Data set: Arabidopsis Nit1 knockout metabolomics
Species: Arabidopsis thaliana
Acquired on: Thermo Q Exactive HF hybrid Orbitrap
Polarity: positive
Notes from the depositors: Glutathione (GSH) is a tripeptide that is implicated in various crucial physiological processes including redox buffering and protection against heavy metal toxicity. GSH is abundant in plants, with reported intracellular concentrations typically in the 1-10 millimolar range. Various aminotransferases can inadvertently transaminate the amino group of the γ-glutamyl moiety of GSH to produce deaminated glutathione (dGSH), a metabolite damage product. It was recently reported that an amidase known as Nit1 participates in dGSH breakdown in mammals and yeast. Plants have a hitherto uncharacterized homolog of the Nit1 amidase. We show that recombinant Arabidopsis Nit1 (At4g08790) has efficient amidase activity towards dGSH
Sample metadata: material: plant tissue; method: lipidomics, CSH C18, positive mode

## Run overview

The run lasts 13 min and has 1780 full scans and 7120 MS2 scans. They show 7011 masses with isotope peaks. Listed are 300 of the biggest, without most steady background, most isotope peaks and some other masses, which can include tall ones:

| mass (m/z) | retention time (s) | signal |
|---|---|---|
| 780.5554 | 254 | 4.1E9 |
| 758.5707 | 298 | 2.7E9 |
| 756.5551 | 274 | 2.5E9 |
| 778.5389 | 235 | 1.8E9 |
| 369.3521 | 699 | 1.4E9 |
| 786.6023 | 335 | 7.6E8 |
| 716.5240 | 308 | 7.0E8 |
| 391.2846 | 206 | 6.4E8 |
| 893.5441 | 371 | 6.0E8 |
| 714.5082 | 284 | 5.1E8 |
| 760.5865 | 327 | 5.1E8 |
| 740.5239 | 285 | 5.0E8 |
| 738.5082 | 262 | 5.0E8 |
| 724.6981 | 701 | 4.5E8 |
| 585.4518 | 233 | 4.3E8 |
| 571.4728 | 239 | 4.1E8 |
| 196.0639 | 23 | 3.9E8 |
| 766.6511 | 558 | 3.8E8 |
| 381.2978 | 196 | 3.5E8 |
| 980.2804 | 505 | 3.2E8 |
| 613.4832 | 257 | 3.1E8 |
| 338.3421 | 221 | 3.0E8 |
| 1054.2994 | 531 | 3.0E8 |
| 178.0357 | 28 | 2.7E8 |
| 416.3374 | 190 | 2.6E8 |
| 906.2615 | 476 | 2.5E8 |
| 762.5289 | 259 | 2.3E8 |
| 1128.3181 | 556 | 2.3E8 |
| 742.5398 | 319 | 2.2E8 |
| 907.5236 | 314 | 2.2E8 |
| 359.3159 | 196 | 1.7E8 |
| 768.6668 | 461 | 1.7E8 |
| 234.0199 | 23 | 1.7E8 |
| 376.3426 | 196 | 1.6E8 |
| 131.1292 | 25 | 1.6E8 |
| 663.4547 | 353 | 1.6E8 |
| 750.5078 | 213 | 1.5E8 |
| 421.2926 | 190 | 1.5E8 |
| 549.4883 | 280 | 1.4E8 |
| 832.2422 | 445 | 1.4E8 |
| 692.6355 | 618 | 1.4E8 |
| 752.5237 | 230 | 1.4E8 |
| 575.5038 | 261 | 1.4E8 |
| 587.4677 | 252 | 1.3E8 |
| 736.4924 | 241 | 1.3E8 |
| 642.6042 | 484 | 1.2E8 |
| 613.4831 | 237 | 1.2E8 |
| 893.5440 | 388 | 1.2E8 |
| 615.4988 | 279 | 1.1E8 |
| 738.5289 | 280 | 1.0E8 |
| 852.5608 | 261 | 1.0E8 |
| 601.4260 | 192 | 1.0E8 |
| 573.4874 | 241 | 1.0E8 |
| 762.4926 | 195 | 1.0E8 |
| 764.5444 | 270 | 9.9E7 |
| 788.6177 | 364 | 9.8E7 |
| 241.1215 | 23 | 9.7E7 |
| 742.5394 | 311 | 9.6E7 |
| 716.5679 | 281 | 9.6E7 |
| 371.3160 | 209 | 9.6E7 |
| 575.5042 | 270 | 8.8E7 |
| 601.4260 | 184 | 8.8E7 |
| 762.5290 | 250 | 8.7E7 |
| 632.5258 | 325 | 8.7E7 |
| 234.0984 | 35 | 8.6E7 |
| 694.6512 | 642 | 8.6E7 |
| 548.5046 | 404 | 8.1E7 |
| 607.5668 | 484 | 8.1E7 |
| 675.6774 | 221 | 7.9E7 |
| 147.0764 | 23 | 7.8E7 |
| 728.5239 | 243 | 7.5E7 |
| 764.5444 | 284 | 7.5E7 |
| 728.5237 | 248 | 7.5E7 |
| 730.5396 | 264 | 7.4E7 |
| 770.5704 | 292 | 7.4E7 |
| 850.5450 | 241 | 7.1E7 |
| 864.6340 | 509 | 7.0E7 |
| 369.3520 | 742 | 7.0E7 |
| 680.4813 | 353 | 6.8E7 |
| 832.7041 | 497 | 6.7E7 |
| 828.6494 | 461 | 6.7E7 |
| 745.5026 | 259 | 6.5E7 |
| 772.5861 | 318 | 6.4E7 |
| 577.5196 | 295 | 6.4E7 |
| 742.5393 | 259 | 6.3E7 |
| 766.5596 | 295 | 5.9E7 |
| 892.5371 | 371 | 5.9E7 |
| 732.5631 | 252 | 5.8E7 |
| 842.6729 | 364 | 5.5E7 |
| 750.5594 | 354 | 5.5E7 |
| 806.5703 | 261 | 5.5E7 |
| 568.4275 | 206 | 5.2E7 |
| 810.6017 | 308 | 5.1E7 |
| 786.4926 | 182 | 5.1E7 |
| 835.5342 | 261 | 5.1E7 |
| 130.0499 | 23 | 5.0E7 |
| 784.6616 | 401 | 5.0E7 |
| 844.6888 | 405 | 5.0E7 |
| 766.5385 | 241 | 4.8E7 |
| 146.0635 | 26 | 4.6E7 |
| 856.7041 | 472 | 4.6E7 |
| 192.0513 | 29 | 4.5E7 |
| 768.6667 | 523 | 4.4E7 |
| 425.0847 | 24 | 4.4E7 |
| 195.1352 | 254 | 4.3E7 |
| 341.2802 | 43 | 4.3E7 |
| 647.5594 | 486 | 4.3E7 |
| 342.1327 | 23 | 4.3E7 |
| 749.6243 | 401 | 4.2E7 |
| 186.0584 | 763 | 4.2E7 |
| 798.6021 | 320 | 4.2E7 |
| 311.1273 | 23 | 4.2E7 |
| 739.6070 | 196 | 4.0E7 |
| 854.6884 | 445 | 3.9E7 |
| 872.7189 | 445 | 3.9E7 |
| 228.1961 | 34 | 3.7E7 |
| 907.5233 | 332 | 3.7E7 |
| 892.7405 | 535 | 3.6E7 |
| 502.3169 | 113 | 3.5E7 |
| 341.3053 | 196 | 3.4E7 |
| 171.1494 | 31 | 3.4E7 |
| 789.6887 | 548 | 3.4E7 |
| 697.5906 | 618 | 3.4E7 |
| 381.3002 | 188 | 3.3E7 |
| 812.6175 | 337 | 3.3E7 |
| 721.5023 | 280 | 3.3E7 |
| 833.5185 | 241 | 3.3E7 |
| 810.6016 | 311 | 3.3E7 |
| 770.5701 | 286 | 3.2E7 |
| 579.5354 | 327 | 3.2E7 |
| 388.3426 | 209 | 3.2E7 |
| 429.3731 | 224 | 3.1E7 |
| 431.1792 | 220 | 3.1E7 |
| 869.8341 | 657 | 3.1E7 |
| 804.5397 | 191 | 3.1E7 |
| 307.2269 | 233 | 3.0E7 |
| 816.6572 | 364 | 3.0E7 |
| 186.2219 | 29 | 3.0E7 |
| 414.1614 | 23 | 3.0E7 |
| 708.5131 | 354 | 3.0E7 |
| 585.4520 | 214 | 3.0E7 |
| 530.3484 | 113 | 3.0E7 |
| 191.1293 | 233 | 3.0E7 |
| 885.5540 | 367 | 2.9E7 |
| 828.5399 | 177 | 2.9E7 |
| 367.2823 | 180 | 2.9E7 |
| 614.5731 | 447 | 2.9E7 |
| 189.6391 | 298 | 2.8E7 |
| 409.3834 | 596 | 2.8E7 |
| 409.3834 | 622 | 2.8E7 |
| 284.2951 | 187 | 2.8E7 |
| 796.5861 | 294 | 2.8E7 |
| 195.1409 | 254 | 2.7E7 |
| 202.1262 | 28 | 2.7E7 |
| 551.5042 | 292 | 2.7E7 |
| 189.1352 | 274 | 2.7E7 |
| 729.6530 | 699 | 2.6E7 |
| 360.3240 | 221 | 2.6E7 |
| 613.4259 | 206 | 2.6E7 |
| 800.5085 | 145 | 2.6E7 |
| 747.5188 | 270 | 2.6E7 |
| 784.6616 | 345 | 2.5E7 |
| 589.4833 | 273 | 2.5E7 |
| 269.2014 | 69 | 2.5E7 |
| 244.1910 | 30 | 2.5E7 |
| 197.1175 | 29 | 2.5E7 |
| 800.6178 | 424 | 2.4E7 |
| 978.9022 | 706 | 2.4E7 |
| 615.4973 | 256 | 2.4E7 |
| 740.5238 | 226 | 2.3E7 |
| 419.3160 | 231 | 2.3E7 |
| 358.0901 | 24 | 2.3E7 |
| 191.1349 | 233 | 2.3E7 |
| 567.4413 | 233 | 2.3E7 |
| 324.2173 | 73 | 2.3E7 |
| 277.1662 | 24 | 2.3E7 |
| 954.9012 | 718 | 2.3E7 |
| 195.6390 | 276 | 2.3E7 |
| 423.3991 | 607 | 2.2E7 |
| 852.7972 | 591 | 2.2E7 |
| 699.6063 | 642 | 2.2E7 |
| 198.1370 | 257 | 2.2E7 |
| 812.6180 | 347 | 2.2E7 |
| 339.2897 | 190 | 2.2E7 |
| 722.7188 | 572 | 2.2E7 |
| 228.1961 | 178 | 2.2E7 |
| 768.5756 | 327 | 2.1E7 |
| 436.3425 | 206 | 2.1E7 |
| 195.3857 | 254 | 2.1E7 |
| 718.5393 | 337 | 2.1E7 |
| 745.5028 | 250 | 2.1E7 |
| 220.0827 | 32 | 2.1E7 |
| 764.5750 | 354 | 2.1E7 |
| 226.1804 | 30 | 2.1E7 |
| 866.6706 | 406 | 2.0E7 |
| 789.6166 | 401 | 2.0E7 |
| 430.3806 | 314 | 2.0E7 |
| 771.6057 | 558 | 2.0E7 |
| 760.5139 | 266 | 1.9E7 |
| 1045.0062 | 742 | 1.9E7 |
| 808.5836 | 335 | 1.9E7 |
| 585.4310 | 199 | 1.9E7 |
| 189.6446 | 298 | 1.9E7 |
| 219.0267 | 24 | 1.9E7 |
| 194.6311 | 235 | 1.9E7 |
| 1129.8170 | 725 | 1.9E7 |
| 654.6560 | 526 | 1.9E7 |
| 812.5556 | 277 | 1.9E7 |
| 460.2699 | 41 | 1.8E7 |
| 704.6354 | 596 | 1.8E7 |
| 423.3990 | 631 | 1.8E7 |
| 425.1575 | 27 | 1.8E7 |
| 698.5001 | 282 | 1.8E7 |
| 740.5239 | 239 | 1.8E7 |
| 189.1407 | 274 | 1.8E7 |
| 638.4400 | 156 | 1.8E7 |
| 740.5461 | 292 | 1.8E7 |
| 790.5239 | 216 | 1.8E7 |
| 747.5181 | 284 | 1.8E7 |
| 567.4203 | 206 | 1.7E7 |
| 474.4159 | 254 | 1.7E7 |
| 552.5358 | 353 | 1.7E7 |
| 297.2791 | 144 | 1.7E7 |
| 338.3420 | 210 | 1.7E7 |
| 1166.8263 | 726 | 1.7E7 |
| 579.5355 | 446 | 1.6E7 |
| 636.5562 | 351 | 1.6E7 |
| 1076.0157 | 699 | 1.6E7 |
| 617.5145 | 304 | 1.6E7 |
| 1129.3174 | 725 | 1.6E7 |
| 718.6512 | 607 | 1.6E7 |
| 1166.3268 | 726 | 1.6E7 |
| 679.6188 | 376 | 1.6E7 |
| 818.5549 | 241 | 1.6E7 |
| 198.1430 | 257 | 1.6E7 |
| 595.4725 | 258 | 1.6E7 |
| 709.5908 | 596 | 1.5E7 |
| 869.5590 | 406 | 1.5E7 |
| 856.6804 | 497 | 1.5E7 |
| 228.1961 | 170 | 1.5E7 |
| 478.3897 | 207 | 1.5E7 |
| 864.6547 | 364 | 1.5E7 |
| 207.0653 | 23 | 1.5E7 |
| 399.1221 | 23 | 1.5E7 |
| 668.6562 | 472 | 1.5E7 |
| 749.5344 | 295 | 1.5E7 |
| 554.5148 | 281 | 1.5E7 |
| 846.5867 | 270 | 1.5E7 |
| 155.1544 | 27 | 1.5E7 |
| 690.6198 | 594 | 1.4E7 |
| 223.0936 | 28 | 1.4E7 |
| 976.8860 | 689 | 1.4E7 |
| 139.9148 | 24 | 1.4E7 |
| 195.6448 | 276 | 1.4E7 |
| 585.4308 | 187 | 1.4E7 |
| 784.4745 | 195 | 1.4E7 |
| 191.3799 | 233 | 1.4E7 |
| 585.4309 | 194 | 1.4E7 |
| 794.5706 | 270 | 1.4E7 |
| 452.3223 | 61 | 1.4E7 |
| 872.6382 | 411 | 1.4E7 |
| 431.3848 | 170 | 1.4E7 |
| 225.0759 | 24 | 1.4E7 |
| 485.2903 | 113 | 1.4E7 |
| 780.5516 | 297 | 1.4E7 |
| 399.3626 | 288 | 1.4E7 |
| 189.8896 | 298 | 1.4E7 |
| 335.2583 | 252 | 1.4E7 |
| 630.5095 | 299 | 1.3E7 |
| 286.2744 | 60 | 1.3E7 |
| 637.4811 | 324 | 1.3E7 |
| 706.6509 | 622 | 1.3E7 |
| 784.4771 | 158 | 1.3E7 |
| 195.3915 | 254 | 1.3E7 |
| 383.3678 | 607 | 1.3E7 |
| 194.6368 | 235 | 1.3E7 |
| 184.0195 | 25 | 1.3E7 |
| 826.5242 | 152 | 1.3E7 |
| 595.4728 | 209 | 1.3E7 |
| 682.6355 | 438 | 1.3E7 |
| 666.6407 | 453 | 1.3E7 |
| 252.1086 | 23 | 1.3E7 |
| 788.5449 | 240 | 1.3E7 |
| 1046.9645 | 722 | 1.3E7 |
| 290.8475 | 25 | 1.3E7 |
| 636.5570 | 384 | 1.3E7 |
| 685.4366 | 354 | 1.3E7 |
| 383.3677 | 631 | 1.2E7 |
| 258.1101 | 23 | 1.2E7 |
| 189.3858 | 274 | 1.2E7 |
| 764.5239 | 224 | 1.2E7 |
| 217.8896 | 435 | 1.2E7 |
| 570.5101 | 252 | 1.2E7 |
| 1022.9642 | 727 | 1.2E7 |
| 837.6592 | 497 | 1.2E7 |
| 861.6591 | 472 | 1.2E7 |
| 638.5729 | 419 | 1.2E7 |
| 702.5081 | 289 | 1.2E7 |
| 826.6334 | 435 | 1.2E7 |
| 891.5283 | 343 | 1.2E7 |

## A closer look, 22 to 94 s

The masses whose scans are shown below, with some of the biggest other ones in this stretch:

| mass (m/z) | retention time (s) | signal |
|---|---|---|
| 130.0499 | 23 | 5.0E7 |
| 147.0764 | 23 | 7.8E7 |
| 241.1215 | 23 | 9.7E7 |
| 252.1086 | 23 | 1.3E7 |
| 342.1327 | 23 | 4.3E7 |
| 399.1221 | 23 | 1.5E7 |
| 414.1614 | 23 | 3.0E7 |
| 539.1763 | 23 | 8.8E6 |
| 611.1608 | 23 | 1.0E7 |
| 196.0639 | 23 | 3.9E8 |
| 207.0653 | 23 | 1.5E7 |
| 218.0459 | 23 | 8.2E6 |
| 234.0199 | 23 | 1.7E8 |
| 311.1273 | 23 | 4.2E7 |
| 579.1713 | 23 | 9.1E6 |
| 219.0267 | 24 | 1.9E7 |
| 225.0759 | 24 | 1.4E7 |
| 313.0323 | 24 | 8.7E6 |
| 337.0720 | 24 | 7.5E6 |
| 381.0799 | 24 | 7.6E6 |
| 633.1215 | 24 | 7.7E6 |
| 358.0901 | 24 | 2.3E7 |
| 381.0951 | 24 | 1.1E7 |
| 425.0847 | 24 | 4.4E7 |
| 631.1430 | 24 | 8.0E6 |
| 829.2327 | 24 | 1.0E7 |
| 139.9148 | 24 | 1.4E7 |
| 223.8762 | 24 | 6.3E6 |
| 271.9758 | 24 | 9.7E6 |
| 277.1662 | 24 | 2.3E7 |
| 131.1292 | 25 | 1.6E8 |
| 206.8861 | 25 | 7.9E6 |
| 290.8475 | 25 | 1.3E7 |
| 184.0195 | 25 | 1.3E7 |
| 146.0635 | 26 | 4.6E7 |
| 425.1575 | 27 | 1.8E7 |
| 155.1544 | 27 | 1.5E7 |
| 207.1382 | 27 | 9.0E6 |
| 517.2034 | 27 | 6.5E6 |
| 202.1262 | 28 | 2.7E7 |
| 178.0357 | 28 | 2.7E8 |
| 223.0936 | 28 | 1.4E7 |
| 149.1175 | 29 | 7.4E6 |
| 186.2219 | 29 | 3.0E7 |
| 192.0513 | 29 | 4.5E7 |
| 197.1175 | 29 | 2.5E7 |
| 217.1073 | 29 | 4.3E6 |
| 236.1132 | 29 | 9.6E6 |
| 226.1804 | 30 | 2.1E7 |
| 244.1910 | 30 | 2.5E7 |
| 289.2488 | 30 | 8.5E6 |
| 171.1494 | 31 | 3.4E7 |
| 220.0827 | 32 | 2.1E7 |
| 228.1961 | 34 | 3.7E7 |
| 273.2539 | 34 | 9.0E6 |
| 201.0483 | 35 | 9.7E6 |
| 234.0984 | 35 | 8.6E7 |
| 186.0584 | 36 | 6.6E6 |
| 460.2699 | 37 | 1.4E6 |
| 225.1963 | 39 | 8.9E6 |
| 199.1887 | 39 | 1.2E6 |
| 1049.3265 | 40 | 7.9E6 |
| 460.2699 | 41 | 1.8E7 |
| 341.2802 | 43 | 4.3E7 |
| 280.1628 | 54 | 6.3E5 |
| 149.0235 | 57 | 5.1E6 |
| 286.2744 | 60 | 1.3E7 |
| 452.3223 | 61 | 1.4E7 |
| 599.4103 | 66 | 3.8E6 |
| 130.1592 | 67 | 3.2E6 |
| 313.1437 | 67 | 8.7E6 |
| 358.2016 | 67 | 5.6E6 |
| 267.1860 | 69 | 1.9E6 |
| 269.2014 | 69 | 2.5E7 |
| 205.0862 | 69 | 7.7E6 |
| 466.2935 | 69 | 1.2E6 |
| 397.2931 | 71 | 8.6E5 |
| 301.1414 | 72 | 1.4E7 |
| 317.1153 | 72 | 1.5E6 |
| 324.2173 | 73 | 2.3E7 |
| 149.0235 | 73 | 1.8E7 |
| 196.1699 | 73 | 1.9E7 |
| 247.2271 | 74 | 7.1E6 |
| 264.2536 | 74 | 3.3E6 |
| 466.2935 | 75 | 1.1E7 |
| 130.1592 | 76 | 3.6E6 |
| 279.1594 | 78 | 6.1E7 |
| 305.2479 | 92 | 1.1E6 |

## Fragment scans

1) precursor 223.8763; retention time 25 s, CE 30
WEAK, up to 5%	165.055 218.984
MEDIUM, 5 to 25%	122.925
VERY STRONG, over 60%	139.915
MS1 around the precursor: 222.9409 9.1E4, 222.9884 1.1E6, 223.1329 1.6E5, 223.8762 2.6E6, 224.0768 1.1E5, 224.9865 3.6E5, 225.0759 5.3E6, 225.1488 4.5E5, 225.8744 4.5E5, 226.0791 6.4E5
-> Likely inorganic or metal-containing ion.

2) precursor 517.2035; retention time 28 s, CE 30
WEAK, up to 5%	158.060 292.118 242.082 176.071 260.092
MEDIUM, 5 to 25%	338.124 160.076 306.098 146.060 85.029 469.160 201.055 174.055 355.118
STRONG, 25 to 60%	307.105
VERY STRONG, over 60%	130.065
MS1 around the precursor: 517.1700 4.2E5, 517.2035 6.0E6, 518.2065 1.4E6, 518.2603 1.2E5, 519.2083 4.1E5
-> [M+NH4]+ of C22H29NO12; a weak lead is O=C(O)Cc1cn(C2OC(CO)C(O)C(O)C2OC2OC(CO)C(O)C(O)C2O)c2ccccc12 or something close to it.
Peak assignments:
  m/z 355.118 C20H19O6+
  m/z 338.124 C16H20NO7+
  m/z 307.105 C15H17NO6+•
  m/z 306.098 C15H16NO6+
  m/z 201.055 C12H9O3+
  m/z 174.055 C10H8NO2+
  m/z 160.076 C10H10NO+
  m/z 158.060 C10H8NO+
  m/z 146.060 C9H8NO+
  m/z 130.065 C9H8N+
  m/z 85.029 C4H5O2+

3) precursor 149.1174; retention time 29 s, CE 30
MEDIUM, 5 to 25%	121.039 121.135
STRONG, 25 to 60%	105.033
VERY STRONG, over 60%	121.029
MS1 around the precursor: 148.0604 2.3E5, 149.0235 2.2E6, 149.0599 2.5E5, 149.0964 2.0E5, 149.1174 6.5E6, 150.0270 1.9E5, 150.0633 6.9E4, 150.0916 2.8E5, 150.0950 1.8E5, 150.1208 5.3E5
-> Best ion formula, uncertain: C7H17O3+.

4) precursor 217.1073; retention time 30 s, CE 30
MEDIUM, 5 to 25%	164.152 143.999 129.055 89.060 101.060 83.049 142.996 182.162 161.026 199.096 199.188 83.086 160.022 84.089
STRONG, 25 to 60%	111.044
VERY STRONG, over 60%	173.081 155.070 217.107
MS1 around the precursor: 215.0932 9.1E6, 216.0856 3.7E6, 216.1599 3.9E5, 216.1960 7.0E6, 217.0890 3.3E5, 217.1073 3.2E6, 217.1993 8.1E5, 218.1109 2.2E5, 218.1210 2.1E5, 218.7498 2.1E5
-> Tentatively Lactone G (AA-DEG), O=C1CCCCC(=O)OCCOCCO1 (C10H16O5, [M+H]+).
Chance of each structure for C10H16O5 [M+H]+:
  Lactone G (AA-DEG), O=C1CCCCC(=O)OCCOCCO1: 60%
  other: 40%
Peak assignments:
  m/z 217.107 C10H17O5+ (precursor)
  m/z 199.096 C10H15O4+ (H2O lost)
  m/z 173.081 C8H13O4+ (C2H4O lost)
  m/z 155.070 C8H11O3+ (C2H6O2 lost)
  m/z 129.055 C6H9O3+ (C4H8O2 lost)
  m/z 111.044 C6H7O2+
  m/z 101.060 C5H9O2+
  m/z 89.060 C4H9O2+
  m/z 83.086 C6H11+
  m/z 83.049 C5H7O+

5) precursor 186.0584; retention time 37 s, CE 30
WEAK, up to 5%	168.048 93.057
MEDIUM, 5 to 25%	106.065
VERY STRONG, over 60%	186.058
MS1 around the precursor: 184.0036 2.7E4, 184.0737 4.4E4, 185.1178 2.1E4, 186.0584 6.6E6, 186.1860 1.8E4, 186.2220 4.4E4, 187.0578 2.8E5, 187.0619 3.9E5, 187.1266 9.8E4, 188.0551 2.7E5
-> Best ion formula, uncertain: C8H12NO2S+. This spectrum alone may not be enough to confirm it.
Peak assignments:
  m/z 186.058 C8H12NO2S+ (precursor)
  m/z 168.048 C8H10NOS+ (H2O lost)
  m/z 106.065 C7H8N+ (CH4O2S lost)
  m/z 93.057 C6H7N+•

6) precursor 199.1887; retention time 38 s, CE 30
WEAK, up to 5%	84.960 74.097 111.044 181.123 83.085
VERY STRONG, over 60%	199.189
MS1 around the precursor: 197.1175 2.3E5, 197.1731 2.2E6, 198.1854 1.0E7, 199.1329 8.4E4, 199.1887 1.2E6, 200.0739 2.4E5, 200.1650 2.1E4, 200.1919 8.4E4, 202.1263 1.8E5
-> Best ion formula, uncertain: C12H24NO+. The selected precursor is its M+1 isotope peak.

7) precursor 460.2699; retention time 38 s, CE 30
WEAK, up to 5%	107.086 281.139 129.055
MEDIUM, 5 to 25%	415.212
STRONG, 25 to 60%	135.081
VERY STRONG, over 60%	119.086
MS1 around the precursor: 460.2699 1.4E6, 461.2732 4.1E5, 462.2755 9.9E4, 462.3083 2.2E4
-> Best ion formula, uncertain: C26H38NO6+. This scan alone may not settle the call.
Peak assignments:
  m/z 415.212 C24H31O6+ (C2H7N lost)
  m/z 135.081 C9H11O+
  m/z 119.086 C9H11+
  m/z 107.086 C8H11+

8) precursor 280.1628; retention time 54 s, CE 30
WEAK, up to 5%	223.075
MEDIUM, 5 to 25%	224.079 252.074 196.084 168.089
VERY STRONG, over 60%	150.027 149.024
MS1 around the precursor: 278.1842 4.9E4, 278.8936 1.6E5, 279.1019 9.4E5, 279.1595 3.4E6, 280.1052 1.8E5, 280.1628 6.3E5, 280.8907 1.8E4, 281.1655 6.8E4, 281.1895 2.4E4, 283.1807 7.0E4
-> The ion is C16H23O4+. The selected precursor is its M+1 isotope peak.

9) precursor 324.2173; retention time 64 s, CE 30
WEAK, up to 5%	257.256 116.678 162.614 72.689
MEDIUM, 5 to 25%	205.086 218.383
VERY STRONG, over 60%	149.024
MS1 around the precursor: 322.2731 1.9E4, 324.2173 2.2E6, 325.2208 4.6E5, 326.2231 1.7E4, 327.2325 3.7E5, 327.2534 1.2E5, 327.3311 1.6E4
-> The ion is C18H30NO4+. Class: Benzene and substituted derivatives.
Chance of each structure for C18H26O4 [M+NH4]+:
  Dipentyl phthalate, CCCCCOC(=O)c1ccccc1C(=O)OCCCCC: 10%
  other: 90%
Peak assignments:
  m/z 149.024 C8H5O3+

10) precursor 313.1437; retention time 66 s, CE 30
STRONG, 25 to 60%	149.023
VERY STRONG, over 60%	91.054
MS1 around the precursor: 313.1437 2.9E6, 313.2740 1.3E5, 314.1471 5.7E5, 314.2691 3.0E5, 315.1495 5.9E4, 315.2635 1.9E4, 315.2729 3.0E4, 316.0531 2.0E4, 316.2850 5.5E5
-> [M+H]+ of C19H20O4: Benzyl butyl phthalate, CCCCOC(=O)c1ccccc1C(=O)OCc1ccccc1, or an isomer much like it. Class: Benzene and substituted derivatives.
Peak assignments:
  m/z 149.023 C8H5O3+
  m/z 91.054 C7H7+

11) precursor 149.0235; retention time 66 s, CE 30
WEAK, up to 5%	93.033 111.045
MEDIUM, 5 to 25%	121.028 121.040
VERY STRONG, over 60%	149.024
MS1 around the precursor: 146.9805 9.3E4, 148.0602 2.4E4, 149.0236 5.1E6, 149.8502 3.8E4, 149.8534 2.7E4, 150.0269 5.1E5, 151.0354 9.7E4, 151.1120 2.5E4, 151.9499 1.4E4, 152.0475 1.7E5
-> The ion is C8H5O3+.
Peak assignments:
  m/z 149.024 C8H5O3+ (precursor)
  m/z 121.028 C7H5O2+ (CO lost)
  m/z 93.033 C6H5O+ (C2O2 lost)

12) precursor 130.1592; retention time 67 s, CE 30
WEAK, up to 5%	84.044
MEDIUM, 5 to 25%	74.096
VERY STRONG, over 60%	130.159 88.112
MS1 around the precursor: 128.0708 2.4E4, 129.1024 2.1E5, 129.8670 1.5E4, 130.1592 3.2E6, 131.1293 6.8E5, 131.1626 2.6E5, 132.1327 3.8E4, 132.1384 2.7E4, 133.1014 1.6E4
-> The ion is C8H20N+. Class: Organonitrogen compounds.
Peak assignments:
  m/z 130.159 C8H20N+ (precursor)
  m/z 88.112 C5H14N+ (C3H6 lost)
  m/z 74.096 C4H12N+ (C4H8 lost)

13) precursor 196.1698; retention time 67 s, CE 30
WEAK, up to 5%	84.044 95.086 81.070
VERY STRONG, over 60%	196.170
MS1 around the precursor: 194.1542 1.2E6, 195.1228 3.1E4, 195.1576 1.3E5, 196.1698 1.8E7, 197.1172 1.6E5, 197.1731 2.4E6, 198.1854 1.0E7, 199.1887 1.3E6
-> The ion is C12H22NO+.
Peak assignments:
  m/z 196.170 C12H22NO+ (precursor)
  m/z 95.086 C7H11+
  m/z 84.044 C4H6NO+
  m/z 81.070 C6H9+

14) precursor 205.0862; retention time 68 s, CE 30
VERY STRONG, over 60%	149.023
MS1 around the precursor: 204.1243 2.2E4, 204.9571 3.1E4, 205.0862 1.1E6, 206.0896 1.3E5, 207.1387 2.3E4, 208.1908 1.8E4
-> The ion is C12H13O3+. Possibly formed in the source.
Peak assignments:
  m/z 149.023 C8H5O3+ (C4H8 lost)

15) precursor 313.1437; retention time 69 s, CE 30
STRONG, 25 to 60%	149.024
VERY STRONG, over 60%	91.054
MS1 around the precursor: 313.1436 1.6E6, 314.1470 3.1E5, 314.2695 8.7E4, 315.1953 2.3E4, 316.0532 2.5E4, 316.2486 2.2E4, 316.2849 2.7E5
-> [M+H]+ of C19H20O4; probably Benzyl butyl phthalate, CCCCOC(=O)c1ccccc1C(=O)OCc1ccccc1 or a near isomer. Class: Benzene and substituted derivatives.
Peak assignments:
  m/z 149.024 C8H5O3+
  m/z 91.054 C7H7+

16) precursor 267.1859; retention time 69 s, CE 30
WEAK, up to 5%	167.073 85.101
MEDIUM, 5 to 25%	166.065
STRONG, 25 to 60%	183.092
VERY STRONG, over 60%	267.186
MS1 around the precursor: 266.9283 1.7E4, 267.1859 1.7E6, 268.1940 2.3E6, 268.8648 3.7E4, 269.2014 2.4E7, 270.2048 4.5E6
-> The ion is C18H23N2+.
Chance of each structure for C18H22N2 [M+H]+:
  CC(C)CC(C)N=C1C=CC(=Nc2ccccc2)C=C1: 30%
  CCC(C)C(C)N=C1C=CC(=Nc2ccccc2)C=C1: 4%
  other: 66%
Peak assignments:
  m/z 267.186 C18H23N2+ (precursor)
  m/z 183.092 C12H11N2+ (C6H12 lost)
  m/z 166.065 C12H8N+

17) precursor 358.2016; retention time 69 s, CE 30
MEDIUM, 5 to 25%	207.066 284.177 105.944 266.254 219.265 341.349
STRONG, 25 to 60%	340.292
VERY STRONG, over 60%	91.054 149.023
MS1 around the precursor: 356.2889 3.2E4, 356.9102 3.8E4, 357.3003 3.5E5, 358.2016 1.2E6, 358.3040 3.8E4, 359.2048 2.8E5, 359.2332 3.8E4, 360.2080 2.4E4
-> The ion is C21H28NO4+.
Peak assignments:
  m/z 284.177 C19H24O2+•
  m/z 207.066 C11H11O4+
  m/z 149.023 C8H5O3+
  m/z 91.054 C7H7+

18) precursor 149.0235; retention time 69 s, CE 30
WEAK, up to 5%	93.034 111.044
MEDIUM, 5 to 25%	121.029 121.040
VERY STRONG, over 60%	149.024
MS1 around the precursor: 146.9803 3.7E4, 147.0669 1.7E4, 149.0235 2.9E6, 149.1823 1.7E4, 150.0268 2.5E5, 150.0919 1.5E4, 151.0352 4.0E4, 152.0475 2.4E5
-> The ion is C8H5O3+.
Peak assignments:
  m/z 149.024 C8H5O3+ (precursor)
  m/z 121.029 C7H5O2+ (CO lost)
  m/z 93.034 C6H5O+ (C2O2 lost)

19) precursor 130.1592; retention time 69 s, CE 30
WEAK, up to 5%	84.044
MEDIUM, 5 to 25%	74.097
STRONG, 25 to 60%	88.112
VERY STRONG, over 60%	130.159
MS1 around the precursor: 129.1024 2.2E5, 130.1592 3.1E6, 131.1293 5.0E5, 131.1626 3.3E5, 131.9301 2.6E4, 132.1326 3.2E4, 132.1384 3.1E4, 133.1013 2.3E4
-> The ion is C8H20N+. Class: Organonitrogen compounds.
Peak assignments:
  m/z 130.159 C8H20N+ (precursor)
  m/z 88.112 C5H14N+ (C3H6 lost)
  m/z 74.097 C4H12N+ (C4H8 lost)

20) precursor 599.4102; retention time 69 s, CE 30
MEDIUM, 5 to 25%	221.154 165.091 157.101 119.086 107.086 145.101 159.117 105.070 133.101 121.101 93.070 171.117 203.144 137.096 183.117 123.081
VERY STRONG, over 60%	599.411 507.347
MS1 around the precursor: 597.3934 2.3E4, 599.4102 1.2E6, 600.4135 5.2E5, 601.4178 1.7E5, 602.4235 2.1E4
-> The ion is C40H55O4+. Class: Prenol lipids.
Peak assignments:
  m/z 599.411 C40H55O4+ (precursor)
  m/z 507.347 C33H47O4+ (C7H8 lost)
  m/z 221.154 C14H21O2+
  m/z 203.144 C14H19O+
  m/z 183.117 C14H15+
  m/z 171.117 C13H15+
  m/z 165.091 C10H13O2+
  m/z 159.117 C12H15+
  m/z 157.101 C12H13+
  m/z 145.101 C11H13+
  m/z 137.096 C9H13O+
  m/z 133.101 C10H13+
  m/z 123.081 C8H11O+
  m/z 121.101 C9H13+
  m/z 119.086 C9H11+
  m/z 107.086 C8H11+
  m/z 105.070 C8H9+
  m/z 93.070 C7H9+

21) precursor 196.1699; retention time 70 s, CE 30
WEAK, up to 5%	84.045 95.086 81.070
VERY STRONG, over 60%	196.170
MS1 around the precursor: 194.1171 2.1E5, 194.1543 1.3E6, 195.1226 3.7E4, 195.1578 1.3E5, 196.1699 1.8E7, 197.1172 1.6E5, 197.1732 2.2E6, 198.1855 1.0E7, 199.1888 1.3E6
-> The ion is C12H22NO+.
Peak assignments:
  m/z 196.170 C12H22NO+ (precursor)
  m/z 95.086 C7H11+
  m/z 84.045 C4H6NO+
  m/z 81.070 C6H9+

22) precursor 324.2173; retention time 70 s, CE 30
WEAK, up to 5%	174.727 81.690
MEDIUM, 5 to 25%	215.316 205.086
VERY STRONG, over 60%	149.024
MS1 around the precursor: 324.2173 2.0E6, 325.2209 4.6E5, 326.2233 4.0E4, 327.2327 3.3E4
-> Ion C18H30NO4+, likely [M+NH4]+ of C18H26O4; structure open. Class: Benzene and substituted derivatives.
Chance of each structure for C18H26O4 [M+NH4]+:
  1-O-butyl 2-O-hexyl benzene-1,2-dicarboxylate, CCCCCCOC(=O)c1ccccc1C(=O)OCCCC: 18%
  other: 82%
Peak assignments:
  m/z 149.024 C8H5O3+

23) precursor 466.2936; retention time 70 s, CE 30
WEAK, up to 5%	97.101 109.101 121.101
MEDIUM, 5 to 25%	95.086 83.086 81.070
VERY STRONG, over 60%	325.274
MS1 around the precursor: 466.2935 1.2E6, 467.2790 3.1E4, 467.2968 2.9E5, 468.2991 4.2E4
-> Level 3: LPE 17:1 | C22H44NO7P | [M+H]+. Double-bond position and branching are not determined.
Peak assignments:
  m/z 325.274 C20H37O3+
  m/z 97.101 C7H13+
  m/z 95.086 C7H11+
  m/z 83.086 C6H11+
  m/z 81.070 C6H9+

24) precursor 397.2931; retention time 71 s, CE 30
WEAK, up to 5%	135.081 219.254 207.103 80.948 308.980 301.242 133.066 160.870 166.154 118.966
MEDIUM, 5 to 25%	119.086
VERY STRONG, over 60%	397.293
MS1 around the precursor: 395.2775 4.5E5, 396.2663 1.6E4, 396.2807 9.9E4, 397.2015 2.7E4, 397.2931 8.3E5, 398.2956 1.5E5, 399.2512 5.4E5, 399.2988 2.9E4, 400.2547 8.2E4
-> Fragments with one fitting formula: 135.081 C9H11O+, 119.086 C9H11+.

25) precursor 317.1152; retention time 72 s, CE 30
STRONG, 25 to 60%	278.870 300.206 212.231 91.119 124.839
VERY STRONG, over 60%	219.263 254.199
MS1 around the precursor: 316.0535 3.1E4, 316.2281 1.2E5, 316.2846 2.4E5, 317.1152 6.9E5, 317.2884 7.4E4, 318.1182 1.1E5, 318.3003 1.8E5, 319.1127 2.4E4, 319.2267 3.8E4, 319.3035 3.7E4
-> The ion is C16H22KO4+. This ion alone may not settle the call. Much of the strong signal is not assigned to this ion.

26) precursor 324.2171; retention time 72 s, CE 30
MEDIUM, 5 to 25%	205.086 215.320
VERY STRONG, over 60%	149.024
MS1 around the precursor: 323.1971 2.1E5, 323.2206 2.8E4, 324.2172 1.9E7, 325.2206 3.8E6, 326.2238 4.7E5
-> Ion C18H30NO4+, likely [M+NH4]+ of C18H26O4; structure open. Class: Benzene and substituted derivatives. This scan alone may not settle the call.
Chance of each structure for C18H26O4 [M+NH4]+:
  1-O-butyl 2-O-hexyl benzene-1,2-dicarboxylate, CCCCCCOC(=O)c1ccccc1C(=O)OCCCC: 10%
  other: 90%
Peak assignments:
  m/z 149.024 C8H5O3+

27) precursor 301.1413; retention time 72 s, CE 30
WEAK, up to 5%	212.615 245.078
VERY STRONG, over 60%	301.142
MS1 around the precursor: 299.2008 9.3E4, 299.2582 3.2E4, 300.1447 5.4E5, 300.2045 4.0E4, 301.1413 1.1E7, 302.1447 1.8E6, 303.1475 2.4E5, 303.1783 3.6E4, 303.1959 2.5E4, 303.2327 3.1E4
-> Best ion formula, uncertain: C16H22NaO4+. This scan alone may not settle the call.

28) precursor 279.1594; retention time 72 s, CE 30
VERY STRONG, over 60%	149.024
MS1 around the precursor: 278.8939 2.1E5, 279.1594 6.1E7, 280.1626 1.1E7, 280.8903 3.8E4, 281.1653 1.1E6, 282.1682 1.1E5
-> [M+H]+ of C16H22O4; a weak lead is Dibutyl phthalate, CCCCOC(=O)c1ccccc1C(=O)OCCCC or something close to it. Class: Benzene and substituted derivatives.
Chance of each structure for C16H22O4 [M+H]+:
  Dibutyl phthalate, CCCCOC(=O)c1ccccc1C(=O)OCCCC: 47%
  Diisobutyl phthalate, CC(C)COC(=O)c1ccccc1C(=O)OCC(C)C: 6%
  Octyl hydrogen phthalate, CCCCCCCCOC(=O)c1ccccc1C(=O)O: 5%
  other: 42%
Peak assignments:
  m/z 149.024 C8H5O3+

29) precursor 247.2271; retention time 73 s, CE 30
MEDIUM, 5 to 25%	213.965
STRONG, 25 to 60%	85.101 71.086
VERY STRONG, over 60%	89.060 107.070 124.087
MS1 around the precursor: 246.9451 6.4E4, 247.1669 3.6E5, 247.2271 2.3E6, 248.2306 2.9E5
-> [M+H]+ of C14H30O3; a weak lead is 2-(2-decoxyethoxy)ethanol, CCCCCCCCCCOCCOCCO or something close to it. Class: Organooxygen compounds.
Peak assignments:
  m/z 107.070 C4H11O3+
  m/z 85.101 C6H13+
  m/z 71.086 C5H11+

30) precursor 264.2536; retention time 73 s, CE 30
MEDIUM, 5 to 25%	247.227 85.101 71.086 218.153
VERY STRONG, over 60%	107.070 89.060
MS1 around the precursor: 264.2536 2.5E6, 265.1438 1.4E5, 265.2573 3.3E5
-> Comes out with scan 29, and together they fit one molecule, C14H30O3, as [M+H]+ there and [M+NH4]+ here. The ion is then C14H34NO3+.
Chance of each structure for C14H30O3 [M+NH4]+:
  2-(2-decoxyethoxy)ethanol, CCCCCCCCCCOCCOCCO: 42%
  2-[2-(8-methylnonoxy)ethoxy]ethanol, CC(C)CCCCCCCOCCOCCO: 5%
  2-[2-(3-methylnonoxy)ethoxy]ethanol, CCCCCCC(C)CCOCCOCCO: 4%
  2-[2-(7-methylnonoxy)ethoxy]ethanol, CCC(C)CCCCCCOCCOCCO: 3%
  other: 46%
Peak assignments:
  m/z 247.227 C14H31O3+ (NH3 lost)
  m/z 107.070 C4H11O3+
  m/z 85.101 C6H13+
  m/z 71.086 C5H11+

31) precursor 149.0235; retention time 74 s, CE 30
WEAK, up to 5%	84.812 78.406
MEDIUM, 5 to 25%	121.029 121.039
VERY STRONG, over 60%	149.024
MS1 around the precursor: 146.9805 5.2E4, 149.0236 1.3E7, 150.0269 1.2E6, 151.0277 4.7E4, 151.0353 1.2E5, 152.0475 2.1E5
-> The ion is C8H5O3+.
Peak assignments:
  m/z 149.024 C8H5O3+ (precursor)
  m/z 121.029 C7H5O2+ (CO lost)

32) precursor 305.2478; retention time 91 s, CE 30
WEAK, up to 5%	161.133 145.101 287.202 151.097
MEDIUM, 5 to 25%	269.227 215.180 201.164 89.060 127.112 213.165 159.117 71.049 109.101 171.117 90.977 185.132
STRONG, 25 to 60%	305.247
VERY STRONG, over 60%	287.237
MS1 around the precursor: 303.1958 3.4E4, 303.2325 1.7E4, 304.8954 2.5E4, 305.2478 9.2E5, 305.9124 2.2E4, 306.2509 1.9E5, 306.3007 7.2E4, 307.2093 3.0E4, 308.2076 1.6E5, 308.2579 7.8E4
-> Ion C20H33O2+, likely [M+H]+ of C20H32O2; structure open.
Chance of each structure for C20H32O2 [M+H]+:
  C=C1CCC(C(C)CCC(=O)C(C)C)C(O)C2C(C)=CCC12: 8%
  C=C1CCC(=O)C(C)CCC2C1CC2(C)CCC(=O)C(C)C: 4%
  other: 88%
Peak assignments:
  m/z 305.247 C20H33O2+ (precursor)
  m/z 287.237 C20H31O+ (H2O lost)
  m/z 269.227 C20H29+ (2 H2O lost)
  m/z 215.180 C16H23+ (C4H10O2 lost)
  m/z 201.164 C15H21+
  m/z 159.117 C12H15+
  m/z 127.112 C8H15O+
  m/z 109.101 C8H13+
  m/z 71.049 C4H7O+

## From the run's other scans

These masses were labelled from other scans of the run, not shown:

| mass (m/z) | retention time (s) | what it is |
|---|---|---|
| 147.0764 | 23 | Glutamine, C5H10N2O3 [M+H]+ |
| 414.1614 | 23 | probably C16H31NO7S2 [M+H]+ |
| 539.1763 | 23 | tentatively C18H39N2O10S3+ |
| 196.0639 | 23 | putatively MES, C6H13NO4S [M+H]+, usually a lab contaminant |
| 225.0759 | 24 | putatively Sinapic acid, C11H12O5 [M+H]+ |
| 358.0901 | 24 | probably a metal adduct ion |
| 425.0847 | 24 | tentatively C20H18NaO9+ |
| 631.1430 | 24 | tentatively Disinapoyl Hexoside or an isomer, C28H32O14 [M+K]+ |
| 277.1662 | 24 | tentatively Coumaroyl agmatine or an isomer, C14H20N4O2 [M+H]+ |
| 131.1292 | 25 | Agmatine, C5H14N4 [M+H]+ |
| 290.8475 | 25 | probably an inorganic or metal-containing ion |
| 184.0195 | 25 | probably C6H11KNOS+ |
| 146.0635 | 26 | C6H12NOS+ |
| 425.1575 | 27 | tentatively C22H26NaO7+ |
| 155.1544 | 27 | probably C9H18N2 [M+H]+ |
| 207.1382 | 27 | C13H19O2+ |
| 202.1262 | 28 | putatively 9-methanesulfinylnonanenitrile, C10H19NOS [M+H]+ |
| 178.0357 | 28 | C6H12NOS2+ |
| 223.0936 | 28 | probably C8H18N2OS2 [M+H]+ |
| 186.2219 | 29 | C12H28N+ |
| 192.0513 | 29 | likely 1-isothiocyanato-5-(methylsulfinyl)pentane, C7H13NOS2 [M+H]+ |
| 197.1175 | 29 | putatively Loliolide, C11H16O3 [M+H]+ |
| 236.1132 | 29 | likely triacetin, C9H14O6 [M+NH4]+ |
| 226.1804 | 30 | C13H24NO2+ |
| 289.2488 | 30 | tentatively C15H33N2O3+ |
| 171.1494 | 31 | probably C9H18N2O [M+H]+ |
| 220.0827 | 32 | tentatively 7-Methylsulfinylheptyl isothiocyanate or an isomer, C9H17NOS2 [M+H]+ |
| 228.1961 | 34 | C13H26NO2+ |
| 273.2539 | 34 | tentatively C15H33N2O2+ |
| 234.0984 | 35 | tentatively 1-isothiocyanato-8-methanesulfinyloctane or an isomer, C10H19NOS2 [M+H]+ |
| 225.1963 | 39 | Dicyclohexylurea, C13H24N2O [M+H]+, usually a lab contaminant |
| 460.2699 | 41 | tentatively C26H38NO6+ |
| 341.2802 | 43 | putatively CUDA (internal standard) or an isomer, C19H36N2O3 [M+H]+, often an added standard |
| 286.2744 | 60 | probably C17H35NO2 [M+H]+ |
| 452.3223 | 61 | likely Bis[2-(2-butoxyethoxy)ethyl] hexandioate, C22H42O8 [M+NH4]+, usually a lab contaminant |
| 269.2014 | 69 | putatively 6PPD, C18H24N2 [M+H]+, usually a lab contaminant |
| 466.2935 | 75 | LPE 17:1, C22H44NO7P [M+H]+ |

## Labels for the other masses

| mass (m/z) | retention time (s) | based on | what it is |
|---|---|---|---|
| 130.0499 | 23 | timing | probably [M+H-NH3]+ of the molecule that gives 147.0764 (Glutamine) |
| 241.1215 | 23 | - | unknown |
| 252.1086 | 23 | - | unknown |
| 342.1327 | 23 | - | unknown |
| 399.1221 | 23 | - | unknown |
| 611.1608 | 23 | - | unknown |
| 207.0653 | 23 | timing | probably [M+H-H2O]+ of the molecule that gives 225.0759 (putatively Sinapic acid) |
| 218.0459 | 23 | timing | probably [M+Na]+ of the molecule that gives 196.0639 (putatively MES), usually a lab contaminant |
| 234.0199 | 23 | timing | probably [M+K]+ of the molecule that gives 196.0639 (putatively MES), usually a lab contaminant |
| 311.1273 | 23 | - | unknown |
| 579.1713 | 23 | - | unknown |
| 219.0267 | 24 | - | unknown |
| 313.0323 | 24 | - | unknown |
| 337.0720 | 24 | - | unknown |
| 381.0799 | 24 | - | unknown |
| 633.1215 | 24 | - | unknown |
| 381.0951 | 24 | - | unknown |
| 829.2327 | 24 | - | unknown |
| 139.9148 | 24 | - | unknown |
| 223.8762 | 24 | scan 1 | probably an inorganic or metal-containing ion |
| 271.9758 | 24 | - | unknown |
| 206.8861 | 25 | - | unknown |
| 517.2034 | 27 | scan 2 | tentatively O=C(O)Cc1cn(C2OC(CO)C(O)C(O)C2OC2OC(CO)C(O)C(O)C2O)c2ccccc12 or an isomer, C22H29NO12 [M+NH4]+ |
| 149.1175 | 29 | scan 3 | tentatively C7H17O3+ |
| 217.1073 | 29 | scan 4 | tentatively Lactone G (AA-DEG), C10H16O5 [M+H]+, usually a lab contaminant |
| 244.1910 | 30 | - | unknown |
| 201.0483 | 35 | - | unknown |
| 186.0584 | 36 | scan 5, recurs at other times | tentatively C8H12NO2S+ (perhaps background, or a peak's tail) |
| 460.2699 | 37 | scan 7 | tentatively C26H38NO6+ |
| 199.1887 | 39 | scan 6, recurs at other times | perhaps an isotope peak of C12H24NO+ (perhaps background, or a peak's tail) |
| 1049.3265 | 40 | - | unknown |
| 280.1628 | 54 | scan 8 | perhaps an isotope peak of C16H23O4+ |
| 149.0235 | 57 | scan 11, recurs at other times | C8H5O3+ (perhaps background, or a peak's tail) |
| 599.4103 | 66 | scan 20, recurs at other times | C40H55O4+ (perhaps background, or a peak's tail) |
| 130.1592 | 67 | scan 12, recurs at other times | C8H20N+ (perhaps background, or a peak's tail) |
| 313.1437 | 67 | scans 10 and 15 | Benzyl butyl phthalate or an isomer, C19H20O4 [M+H]+, usually a lab contaminant |
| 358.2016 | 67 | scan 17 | C21H28NO4+ |
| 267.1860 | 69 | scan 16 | C18H23N2+ |
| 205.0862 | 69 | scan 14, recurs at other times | C12H13O3+ (perhaps background, or a peak's tail) |
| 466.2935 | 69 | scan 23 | LPE 17:1, C22H44NO7P [M+H]+ |
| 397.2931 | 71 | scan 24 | unknown |
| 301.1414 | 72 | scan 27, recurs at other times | tentatively C16H22NaO4+ (perhaps background, or a peak's tail) |
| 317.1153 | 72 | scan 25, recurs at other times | probably C16H22KO4+ (the spectrum may be mixed) (perhaps background, or a peak's tail) |
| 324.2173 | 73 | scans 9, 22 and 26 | probably C18H26O4 [M+NH4]+ |
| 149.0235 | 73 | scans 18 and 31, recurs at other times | C8H5O3+ (perhaps background, or a peak's tail) |
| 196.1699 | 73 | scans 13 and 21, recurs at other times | C12H22NO+ (perhaps background, or a peak's tail) |
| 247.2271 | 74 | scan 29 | tentatively 2-(2-decoxyethoxy)ethanol or an isomer, C14H30O3 [M+H]+, usually a lab contaminant |
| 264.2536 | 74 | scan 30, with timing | probably [M+NH4]+ of the molecule that gives 247.2271 (tentatively 2-(2-decoxyethoxy)ethanol or an isomer), usually a lab contaminant |
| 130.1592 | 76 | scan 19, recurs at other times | C8H20N+ (perhaps background, or a peak's tail) |
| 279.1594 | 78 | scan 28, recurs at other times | tentatively Dibutyl phthalate or an isomer, C16H22O4 [M+H]+, usually a lab contaminant (perhaps background, or a peak's tail) |
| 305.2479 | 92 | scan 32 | probably C20H32O2 [M+H]+ |

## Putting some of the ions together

- At 23 s, 2 masses probably come from one molecule, Glutamine (C5H10N2O3): 147.0764 [M+H]+ and 130.0499 [M+H-NH3]+.
- At 23 s, 3 masses probably come from one molecule, putatively MES (C6H13NO4S), usually a lab contaminant: 196.0639 [M+H]+, 218.0459 [M+Na]+ and 234.0199 [M+K]+.
- At 24 s, 2 masses probably come from one molecule, putatively Sinapic acid (C11H12O5): 225.0759 [M+H]+ and 207.0653 [M+H-H2O]+.
- At 74 s, 2 masses probably come from one molecule, tentatively 2-(2-decoxyethoxy)ethanol or an isomer (C14H30O3), usually a lab contaminant: 247.2271 [M+H]+ and 264.2536 [M+NH4]+.